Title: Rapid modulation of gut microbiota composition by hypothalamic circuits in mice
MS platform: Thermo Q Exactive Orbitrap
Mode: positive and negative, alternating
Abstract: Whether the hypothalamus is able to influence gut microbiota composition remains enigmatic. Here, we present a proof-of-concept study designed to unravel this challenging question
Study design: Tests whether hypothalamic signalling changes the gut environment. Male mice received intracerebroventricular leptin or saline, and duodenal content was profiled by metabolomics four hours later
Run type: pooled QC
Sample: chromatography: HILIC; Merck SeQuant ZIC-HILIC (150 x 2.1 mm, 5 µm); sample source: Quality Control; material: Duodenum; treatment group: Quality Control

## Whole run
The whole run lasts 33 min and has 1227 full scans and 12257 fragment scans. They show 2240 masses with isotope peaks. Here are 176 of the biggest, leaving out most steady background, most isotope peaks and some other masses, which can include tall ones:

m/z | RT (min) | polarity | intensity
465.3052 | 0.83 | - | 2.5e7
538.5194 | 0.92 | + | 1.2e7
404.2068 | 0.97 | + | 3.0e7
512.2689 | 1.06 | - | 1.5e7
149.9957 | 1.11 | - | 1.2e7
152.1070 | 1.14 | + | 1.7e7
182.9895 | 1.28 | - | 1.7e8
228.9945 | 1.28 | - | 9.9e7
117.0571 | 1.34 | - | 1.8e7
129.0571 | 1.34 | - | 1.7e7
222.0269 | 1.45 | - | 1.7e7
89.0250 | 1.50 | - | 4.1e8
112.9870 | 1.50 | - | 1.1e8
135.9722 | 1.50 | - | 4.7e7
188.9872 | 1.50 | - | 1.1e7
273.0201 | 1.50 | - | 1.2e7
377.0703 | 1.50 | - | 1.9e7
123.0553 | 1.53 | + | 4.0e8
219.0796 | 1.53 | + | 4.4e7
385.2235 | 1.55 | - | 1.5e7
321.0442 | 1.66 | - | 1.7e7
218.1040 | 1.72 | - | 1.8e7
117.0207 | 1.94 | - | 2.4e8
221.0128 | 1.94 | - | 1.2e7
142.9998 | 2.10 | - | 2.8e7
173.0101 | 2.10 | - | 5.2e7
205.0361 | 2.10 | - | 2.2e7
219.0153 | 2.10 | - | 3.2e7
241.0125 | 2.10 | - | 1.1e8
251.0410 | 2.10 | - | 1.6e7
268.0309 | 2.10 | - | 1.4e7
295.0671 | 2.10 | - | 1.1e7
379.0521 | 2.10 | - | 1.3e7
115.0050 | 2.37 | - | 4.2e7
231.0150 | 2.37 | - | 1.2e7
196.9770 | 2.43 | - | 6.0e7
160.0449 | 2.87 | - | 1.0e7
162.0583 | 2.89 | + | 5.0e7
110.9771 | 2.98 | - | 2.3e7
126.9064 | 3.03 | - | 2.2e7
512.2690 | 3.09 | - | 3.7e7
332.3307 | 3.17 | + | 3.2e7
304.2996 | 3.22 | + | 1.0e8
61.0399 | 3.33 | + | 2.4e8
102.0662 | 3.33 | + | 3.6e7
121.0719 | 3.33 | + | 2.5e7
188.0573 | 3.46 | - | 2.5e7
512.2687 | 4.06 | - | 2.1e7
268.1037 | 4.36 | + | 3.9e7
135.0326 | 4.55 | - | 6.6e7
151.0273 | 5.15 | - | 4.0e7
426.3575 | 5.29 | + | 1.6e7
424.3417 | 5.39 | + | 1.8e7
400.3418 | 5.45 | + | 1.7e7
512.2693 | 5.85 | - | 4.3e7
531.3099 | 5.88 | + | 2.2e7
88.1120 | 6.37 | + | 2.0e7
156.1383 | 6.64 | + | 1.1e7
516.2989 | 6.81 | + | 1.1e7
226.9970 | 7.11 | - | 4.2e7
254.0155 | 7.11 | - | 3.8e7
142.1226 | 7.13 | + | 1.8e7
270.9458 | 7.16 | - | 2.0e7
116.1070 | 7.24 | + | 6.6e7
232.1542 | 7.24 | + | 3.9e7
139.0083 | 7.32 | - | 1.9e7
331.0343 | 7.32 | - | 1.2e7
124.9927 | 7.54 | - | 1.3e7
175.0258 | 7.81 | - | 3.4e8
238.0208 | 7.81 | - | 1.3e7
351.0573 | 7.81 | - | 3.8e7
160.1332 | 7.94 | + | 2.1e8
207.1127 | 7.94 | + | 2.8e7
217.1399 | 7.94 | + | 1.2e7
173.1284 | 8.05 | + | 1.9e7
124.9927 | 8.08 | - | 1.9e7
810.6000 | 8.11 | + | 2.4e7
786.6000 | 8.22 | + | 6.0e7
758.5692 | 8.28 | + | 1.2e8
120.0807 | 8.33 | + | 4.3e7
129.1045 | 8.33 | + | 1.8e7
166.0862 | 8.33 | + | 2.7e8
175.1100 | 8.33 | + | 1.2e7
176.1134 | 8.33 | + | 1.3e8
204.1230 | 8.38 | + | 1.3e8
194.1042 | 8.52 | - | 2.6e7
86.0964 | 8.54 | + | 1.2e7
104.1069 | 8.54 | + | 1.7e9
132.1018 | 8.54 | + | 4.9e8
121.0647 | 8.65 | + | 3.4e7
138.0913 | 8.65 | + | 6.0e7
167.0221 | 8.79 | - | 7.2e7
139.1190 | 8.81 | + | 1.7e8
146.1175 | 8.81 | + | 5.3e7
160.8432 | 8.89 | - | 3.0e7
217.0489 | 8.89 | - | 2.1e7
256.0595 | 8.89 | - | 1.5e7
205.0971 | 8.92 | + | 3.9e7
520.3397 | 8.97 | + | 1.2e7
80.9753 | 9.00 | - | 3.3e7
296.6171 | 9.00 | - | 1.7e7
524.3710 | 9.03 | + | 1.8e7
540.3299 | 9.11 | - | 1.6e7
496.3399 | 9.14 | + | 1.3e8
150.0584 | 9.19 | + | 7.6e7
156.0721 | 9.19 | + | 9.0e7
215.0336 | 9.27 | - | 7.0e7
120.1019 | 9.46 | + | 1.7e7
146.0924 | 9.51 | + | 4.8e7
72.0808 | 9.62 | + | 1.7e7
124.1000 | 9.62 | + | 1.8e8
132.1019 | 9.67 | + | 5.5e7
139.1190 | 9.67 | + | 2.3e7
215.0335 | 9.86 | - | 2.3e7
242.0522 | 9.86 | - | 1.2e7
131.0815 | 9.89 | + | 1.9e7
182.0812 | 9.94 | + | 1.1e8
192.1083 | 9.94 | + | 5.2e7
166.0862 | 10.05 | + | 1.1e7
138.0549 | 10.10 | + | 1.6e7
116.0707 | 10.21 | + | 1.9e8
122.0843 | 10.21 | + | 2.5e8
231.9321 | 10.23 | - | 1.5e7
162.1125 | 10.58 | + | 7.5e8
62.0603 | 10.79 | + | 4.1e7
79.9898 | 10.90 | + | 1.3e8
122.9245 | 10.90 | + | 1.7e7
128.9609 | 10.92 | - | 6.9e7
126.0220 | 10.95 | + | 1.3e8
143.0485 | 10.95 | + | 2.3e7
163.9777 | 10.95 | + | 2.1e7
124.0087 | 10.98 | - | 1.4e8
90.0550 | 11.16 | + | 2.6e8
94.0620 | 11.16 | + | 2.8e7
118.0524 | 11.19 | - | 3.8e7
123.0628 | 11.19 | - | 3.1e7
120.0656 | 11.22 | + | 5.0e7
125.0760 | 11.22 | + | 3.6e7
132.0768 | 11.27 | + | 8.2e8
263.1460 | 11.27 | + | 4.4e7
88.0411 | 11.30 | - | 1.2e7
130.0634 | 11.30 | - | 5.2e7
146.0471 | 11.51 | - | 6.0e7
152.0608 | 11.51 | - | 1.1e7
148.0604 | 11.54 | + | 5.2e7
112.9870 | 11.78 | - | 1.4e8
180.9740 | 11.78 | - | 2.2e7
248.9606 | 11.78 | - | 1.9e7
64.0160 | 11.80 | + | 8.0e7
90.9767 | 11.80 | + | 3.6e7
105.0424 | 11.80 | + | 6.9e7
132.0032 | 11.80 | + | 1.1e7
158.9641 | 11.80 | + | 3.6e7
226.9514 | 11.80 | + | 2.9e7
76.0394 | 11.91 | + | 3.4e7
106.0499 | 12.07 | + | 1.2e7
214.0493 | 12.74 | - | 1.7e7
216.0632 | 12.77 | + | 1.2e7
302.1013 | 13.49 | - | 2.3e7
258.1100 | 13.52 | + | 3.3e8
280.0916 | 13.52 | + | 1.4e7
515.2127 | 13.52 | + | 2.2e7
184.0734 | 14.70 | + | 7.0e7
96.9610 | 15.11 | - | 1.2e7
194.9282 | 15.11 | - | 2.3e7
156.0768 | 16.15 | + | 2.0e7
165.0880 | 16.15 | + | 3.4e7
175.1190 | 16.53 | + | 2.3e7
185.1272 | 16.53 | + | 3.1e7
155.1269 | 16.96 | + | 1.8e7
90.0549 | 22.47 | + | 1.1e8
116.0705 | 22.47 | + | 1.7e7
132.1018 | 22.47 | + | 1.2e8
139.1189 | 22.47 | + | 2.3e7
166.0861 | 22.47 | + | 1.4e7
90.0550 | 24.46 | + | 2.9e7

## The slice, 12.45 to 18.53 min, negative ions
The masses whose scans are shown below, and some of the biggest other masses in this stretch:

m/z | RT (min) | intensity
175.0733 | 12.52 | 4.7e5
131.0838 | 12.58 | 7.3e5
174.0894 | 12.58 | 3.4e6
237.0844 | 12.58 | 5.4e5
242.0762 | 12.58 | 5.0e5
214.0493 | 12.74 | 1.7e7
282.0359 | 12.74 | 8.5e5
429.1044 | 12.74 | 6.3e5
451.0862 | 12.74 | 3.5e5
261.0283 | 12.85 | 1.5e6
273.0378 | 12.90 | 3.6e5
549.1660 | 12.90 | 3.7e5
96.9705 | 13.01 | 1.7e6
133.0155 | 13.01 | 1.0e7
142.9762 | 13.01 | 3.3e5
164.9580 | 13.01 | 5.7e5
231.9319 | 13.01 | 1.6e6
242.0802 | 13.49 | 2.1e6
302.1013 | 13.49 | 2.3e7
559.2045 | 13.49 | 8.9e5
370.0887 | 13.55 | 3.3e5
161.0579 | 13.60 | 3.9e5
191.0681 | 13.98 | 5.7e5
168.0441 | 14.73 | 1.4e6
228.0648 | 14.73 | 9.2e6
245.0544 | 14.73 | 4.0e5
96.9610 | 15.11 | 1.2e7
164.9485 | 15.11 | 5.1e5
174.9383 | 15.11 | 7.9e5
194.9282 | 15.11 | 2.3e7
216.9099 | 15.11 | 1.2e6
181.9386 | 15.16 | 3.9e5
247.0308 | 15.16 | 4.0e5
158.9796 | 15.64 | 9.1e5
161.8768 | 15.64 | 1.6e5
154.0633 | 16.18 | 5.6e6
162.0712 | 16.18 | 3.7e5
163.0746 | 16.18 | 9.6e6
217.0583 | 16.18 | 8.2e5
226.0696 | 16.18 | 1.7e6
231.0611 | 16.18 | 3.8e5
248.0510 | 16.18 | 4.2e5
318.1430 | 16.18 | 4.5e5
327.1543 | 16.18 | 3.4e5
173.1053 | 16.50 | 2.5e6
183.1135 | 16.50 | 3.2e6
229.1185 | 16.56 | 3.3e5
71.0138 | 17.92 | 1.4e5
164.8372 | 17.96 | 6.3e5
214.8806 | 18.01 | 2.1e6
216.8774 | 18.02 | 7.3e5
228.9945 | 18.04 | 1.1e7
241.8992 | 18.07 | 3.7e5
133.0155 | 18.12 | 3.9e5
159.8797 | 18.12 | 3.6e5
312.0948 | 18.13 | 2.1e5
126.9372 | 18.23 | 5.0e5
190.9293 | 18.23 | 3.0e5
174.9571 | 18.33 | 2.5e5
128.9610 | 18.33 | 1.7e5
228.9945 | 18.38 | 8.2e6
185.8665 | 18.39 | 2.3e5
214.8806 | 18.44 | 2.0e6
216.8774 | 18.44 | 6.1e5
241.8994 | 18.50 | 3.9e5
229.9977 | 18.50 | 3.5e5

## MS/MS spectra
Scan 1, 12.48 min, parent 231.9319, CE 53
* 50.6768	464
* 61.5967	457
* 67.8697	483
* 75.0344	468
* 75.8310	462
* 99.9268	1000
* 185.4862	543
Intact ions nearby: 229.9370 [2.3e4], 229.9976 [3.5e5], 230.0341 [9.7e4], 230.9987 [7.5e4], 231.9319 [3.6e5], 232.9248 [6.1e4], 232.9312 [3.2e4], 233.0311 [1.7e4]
Likely inorganic or metal-containing ion. This scan alone may not settle the call.

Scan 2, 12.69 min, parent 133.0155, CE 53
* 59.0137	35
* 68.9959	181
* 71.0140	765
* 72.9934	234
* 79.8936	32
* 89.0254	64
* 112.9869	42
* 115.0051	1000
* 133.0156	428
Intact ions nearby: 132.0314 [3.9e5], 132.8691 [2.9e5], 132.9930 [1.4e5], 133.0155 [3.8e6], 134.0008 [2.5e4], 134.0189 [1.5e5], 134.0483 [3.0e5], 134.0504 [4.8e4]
Tentative composition C5HN4O-. This scan alone may not settle the call.

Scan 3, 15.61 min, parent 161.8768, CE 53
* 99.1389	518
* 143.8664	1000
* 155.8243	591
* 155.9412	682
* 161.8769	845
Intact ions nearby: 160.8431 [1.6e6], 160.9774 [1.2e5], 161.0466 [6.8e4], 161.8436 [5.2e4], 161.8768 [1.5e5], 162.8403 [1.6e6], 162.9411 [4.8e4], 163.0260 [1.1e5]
Likely inorganic or metal-containing ion.

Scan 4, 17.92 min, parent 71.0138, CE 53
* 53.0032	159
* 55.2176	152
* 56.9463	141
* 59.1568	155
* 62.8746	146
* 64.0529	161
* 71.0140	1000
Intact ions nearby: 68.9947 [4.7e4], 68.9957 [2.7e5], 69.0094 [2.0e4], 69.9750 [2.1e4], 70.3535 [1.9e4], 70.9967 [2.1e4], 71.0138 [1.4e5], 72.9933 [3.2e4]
C3H3O2-; most likely C3H4O2 as [M-H]-. No structure assigned.

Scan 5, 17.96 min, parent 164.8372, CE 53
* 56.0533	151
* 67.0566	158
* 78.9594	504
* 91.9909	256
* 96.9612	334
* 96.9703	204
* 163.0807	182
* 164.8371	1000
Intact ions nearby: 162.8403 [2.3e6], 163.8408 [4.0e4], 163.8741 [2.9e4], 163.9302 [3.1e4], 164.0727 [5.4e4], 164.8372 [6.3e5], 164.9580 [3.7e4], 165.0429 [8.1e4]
Likely inorganic or metal-containing ion.

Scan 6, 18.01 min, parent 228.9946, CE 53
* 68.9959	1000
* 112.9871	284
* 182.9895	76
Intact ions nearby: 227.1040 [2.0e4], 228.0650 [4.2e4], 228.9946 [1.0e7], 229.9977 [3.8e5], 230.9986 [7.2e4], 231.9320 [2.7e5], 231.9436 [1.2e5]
Tentative composition C4H3F6O4-.
Peaks: 182.9895 C3HF6O2- (loss of CH2O2); 68.9959 CF3-

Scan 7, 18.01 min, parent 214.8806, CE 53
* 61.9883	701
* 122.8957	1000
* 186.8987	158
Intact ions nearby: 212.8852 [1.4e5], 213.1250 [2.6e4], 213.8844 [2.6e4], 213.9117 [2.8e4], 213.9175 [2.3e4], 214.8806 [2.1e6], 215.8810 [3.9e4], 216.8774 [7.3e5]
Likely inorganic or metal-containing ion.

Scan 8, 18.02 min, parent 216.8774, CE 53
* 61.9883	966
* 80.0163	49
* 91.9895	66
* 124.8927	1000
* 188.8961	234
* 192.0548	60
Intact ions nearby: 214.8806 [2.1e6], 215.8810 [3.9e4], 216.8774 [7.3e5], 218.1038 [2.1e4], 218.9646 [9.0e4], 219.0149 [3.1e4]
Likely inorganic or metal-containing ion.

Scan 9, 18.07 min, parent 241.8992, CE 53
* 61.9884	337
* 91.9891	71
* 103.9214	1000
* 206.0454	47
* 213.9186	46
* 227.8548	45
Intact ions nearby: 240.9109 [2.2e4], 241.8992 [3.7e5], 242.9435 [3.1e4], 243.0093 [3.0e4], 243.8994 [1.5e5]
Likely inorganic or metal-containing ion.

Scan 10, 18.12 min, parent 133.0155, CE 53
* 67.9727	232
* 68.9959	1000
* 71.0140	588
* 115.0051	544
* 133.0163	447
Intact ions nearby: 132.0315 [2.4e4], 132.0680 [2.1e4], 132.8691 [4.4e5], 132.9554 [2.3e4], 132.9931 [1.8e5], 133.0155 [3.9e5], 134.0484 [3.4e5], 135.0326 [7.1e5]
Tentative composition C5HN4O-. This scan alone may not settle the call. The spectrum may be mixed.

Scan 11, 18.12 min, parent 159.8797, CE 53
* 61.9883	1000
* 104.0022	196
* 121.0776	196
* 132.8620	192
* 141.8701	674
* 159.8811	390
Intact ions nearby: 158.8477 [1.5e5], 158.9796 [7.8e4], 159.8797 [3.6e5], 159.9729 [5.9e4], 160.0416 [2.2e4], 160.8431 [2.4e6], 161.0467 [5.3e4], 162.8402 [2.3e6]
Neutral losses: H2O to 141.8701.

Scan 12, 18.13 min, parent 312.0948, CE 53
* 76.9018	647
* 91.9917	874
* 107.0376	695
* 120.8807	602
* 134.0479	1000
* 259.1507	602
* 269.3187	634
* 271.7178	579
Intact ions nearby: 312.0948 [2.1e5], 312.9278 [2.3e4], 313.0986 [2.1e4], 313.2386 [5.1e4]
Tentative composition C11H14N5O6-. Much of the strong signal is not assigned to this ion.

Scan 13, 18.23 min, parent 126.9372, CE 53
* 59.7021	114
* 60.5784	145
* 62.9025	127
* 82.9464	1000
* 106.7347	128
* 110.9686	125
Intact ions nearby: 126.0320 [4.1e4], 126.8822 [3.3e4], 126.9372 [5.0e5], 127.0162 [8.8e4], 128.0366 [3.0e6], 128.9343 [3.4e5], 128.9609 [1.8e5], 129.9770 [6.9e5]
Likely inorganic or metal-containing ion. This scan alone may not settle the call.

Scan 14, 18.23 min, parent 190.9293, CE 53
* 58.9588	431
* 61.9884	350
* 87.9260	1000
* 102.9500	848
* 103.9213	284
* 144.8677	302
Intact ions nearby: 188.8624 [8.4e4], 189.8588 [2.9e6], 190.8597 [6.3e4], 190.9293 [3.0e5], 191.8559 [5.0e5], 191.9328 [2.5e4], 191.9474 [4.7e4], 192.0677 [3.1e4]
Likely inorganic or metal-containing ion.

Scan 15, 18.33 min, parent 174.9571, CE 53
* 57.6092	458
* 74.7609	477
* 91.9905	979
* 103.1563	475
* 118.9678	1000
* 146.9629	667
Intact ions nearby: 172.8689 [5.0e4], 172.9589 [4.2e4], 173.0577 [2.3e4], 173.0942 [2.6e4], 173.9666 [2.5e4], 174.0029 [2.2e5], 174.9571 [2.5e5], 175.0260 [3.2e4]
Likely inorganic or metal-containing ion. This scan alone may not settle the call.

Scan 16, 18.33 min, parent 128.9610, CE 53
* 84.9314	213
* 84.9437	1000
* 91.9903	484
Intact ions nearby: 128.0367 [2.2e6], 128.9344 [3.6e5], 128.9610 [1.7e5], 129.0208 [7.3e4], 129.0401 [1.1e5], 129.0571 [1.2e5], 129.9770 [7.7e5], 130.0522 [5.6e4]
Likely inorganic or metal-containing ion. This scan alone may not settle the call. The spectrum may be mixed.

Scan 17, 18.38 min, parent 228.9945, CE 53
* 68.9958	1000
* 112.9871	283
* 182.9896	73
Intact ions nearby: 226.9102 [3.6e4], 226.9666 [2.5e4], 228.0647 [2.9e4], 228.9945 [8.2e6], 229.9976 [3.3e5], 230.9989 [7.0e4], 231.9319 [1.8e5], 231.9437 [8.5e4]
Tentative composition C4H3F6O4-.
Peaks: 182.9896 C3HF6O2- (loss of CH2O2); 68.9958 CF3-

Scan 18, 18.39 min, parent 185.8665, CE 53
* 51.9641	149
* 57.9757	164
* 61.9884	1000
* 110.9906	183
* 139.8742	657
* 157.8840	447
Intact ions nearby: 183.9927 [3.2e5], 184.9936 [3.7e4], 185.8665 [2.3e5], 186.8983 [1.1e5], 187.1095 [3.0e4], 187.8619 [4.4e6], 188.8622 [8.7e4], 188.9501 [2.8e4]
Likely inorganic or metal-containing ion. This scan alone may not settle the call.

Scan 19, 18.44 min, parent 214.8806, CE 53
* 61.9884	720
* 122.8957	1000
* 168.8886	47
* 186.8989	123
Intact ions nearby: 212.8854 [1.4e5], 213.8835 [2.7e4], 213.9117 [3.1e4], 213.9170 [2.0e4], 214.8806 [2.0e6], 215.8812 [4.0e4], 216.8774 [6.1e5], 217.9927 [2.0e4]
Likely inorganic or metal-containing ion.

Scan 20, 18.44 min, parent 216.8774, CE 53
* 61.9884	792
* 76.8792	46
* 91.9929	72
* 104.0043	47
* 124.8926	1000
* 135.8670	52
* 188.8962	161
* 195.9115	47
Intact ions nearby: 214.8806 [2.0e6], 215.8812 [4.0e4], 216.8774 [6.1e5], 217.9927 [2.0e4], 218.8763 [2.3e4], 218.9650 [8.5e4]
Likely inorganic or metal-containing ion.

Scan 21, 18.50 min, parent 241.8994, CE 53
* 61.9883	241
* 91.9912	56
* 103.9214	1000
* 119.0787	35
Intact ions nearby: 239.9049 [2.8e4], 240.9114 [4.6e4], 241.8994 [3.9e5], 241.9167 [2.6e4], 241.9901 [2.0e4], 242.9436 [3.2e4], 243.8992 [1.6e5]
Likely inorganic or metal-containing ion. This scan alone may not settle the call.

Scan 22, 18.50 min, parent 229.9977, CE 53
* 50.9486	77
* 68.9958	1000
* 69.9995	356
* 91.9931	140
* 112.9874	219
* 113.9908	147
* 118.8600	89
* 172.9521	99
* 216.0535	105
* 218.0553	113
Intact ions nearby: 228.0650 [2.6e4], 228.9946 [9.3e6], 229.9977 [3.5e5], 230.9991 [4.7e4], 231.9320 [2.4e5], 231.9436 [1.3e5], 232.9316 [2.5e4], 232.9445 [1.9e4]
Tentative composition C4H3F6O4-. The selected precursor is its M+1 isotope peak.

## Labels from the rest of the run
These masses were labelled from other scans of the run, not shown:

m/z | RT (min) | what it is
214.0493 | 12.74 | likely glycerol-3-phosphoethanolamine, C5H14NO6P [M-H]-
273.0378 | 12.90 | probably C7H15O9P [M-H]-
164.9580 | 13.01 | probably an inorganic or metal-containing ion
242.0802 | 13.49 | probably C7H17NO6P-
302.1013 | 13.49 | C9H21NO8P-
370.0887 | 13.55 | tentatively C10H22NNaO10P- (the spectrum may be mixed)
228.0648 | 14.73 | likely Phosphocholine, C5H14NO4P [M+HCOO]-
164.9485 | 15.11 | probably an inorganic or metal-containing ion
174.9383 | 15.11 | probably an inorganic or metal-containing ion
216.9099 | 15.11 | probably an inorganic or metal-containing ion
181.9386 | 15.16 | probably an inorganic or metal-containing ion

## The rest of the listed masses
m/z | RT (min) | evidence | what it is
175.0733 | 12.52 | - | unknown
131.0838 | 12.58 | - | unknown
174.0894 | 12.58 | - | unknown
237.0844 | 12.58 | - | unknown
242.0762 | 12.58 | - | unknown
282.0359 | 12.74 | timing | probably [M-H+HCOONa]- of the molecule that gives 214.0493 (likely glycerol-3-phosphoethanolamine)
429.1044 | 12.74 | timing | probably [2M-H]- of the molecule that gives 214.0493 (likely glycerol-3-phosphoethanolamine)
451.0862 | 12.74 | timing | probably [2M+Na-2H]- of the molecule that gives 214.0493 (likely glycerol-3-phosphoethanolamine)
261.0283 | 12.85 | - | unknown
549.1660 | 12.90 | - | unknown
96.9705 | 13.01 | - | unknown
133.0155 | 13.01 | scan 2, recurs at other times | tentatively C5HN4O- (perhaps background, or a peak's tail)
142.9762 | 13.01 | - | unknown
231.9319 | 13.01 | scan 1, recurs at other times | probably an inorganic or metal-containing ion (perhaps background, or a peak's tail)
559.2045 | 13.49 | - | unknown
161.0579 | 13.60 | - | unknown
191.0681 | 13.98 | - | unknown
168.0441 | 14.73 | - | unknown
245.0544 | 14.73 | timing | probably [M+NO3]- of the molecule that gives 228.0648 (likely Phosphocholine)
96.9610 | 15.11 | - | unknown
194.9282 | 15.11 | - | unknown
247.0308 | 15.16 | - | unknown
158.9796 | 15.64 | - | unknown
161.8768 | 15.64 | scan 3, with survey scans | probably an isotope peak of 159.8797
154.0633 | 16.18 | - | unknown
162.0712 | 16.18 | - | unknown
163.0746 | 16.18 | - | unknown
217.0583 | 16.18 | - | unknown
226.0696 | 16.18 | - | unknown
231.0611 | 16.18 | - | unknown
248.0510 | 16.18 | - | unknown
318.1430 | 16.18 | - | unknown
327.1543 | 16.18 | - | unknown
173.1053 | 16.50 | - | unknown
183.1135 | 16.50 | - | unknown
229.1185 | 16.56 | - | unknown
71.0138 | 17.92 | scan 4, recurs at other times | probably C3H4O2 [M-H]- (perhaps background, or a peak's tail)
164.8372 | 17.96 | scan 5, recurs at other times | probably an inorganic or metal-containing ion (perhaps background, or a peak's tail)
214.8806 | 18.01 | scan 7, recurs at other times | probably an inorganic or metal-containing ion (perhaps background, or a peak's tail)
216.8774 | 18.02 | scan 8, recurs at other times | probably an inorganic or metal-containing ion (perhaps background, or a peak's tail)
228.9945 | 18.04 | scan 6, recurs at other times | tentatively C4H3F6O4- (perhaps background, or a peak's tail)
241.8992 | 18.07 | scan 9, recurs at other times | probably an inorganic or metal-containing ion (perhaps background, or a peak's tail)
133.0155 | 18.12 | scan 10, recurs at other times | tentatively C5HN4O- (the spectrum may be mixed) (perhaps background, or a peak's tail)
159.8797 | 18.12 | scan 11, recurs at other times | unknown (perhaps background, or a peak's tail)
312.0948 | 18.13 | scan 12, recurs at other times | tentatively C11H14N5O6- (the spectrum may be mixed) (perhaps background, or a peak's tail)
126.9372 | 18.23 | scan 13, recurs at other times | probably an inorganic or metal-containing ion (perhaps background, or a peak's tail)
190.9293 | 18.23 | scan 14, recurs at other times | probably an inorganic or metal-containing ion (perhaps background, or a peak's tail)
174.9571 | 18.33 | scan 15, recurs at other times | probably an inorganic or metal-containing ion (perhaps background, or a peak's tail)
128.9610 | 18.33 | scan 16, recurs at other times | probably an inorganic or metal-containing ion (perhaps background, or a peak's tail)
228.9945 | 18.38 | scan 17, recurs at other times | tentatively C4H3F6O4- (perhaps background, or a peak's tail)
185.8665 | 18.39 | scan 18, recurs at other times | probably an inorganic or metal-containing ion (perhaps background, or a peak's tail)
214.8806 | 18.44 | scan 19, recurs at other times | probably an inorganic or metal-containing ion (perhaps background, or a peak's tail)
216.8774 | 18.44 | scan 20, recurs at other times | probably an inorganic or metal-containing ion (perhaps background, or a peak's tail)
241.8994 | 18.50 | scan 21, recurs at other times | probably an inorganic or metal-containing ion (perhaps background, or a peak's tail)
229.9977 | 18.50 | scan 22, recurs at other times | perhaps an isotope peak of C4H3F6O4- (perhaps background, or a peak's tail)

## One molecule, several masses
- At 12.74 min, 4 masses probably come from one molecule, likely glycerol-3-phosphoethanolamine (C5H14NO6P): 214.0493 [M-H]-, 282.0359 [M-H+HCOONa]-, 429.1044 [2M-H]- and 451.0862 [2M+Na-2H]-.
- At 14.73 min, 2 masses probably come from one molecule, likely Phosphocholine (C5H14NO4P): 228.0648 [M+HCOO]- and 245.0544 [M+NO3]-.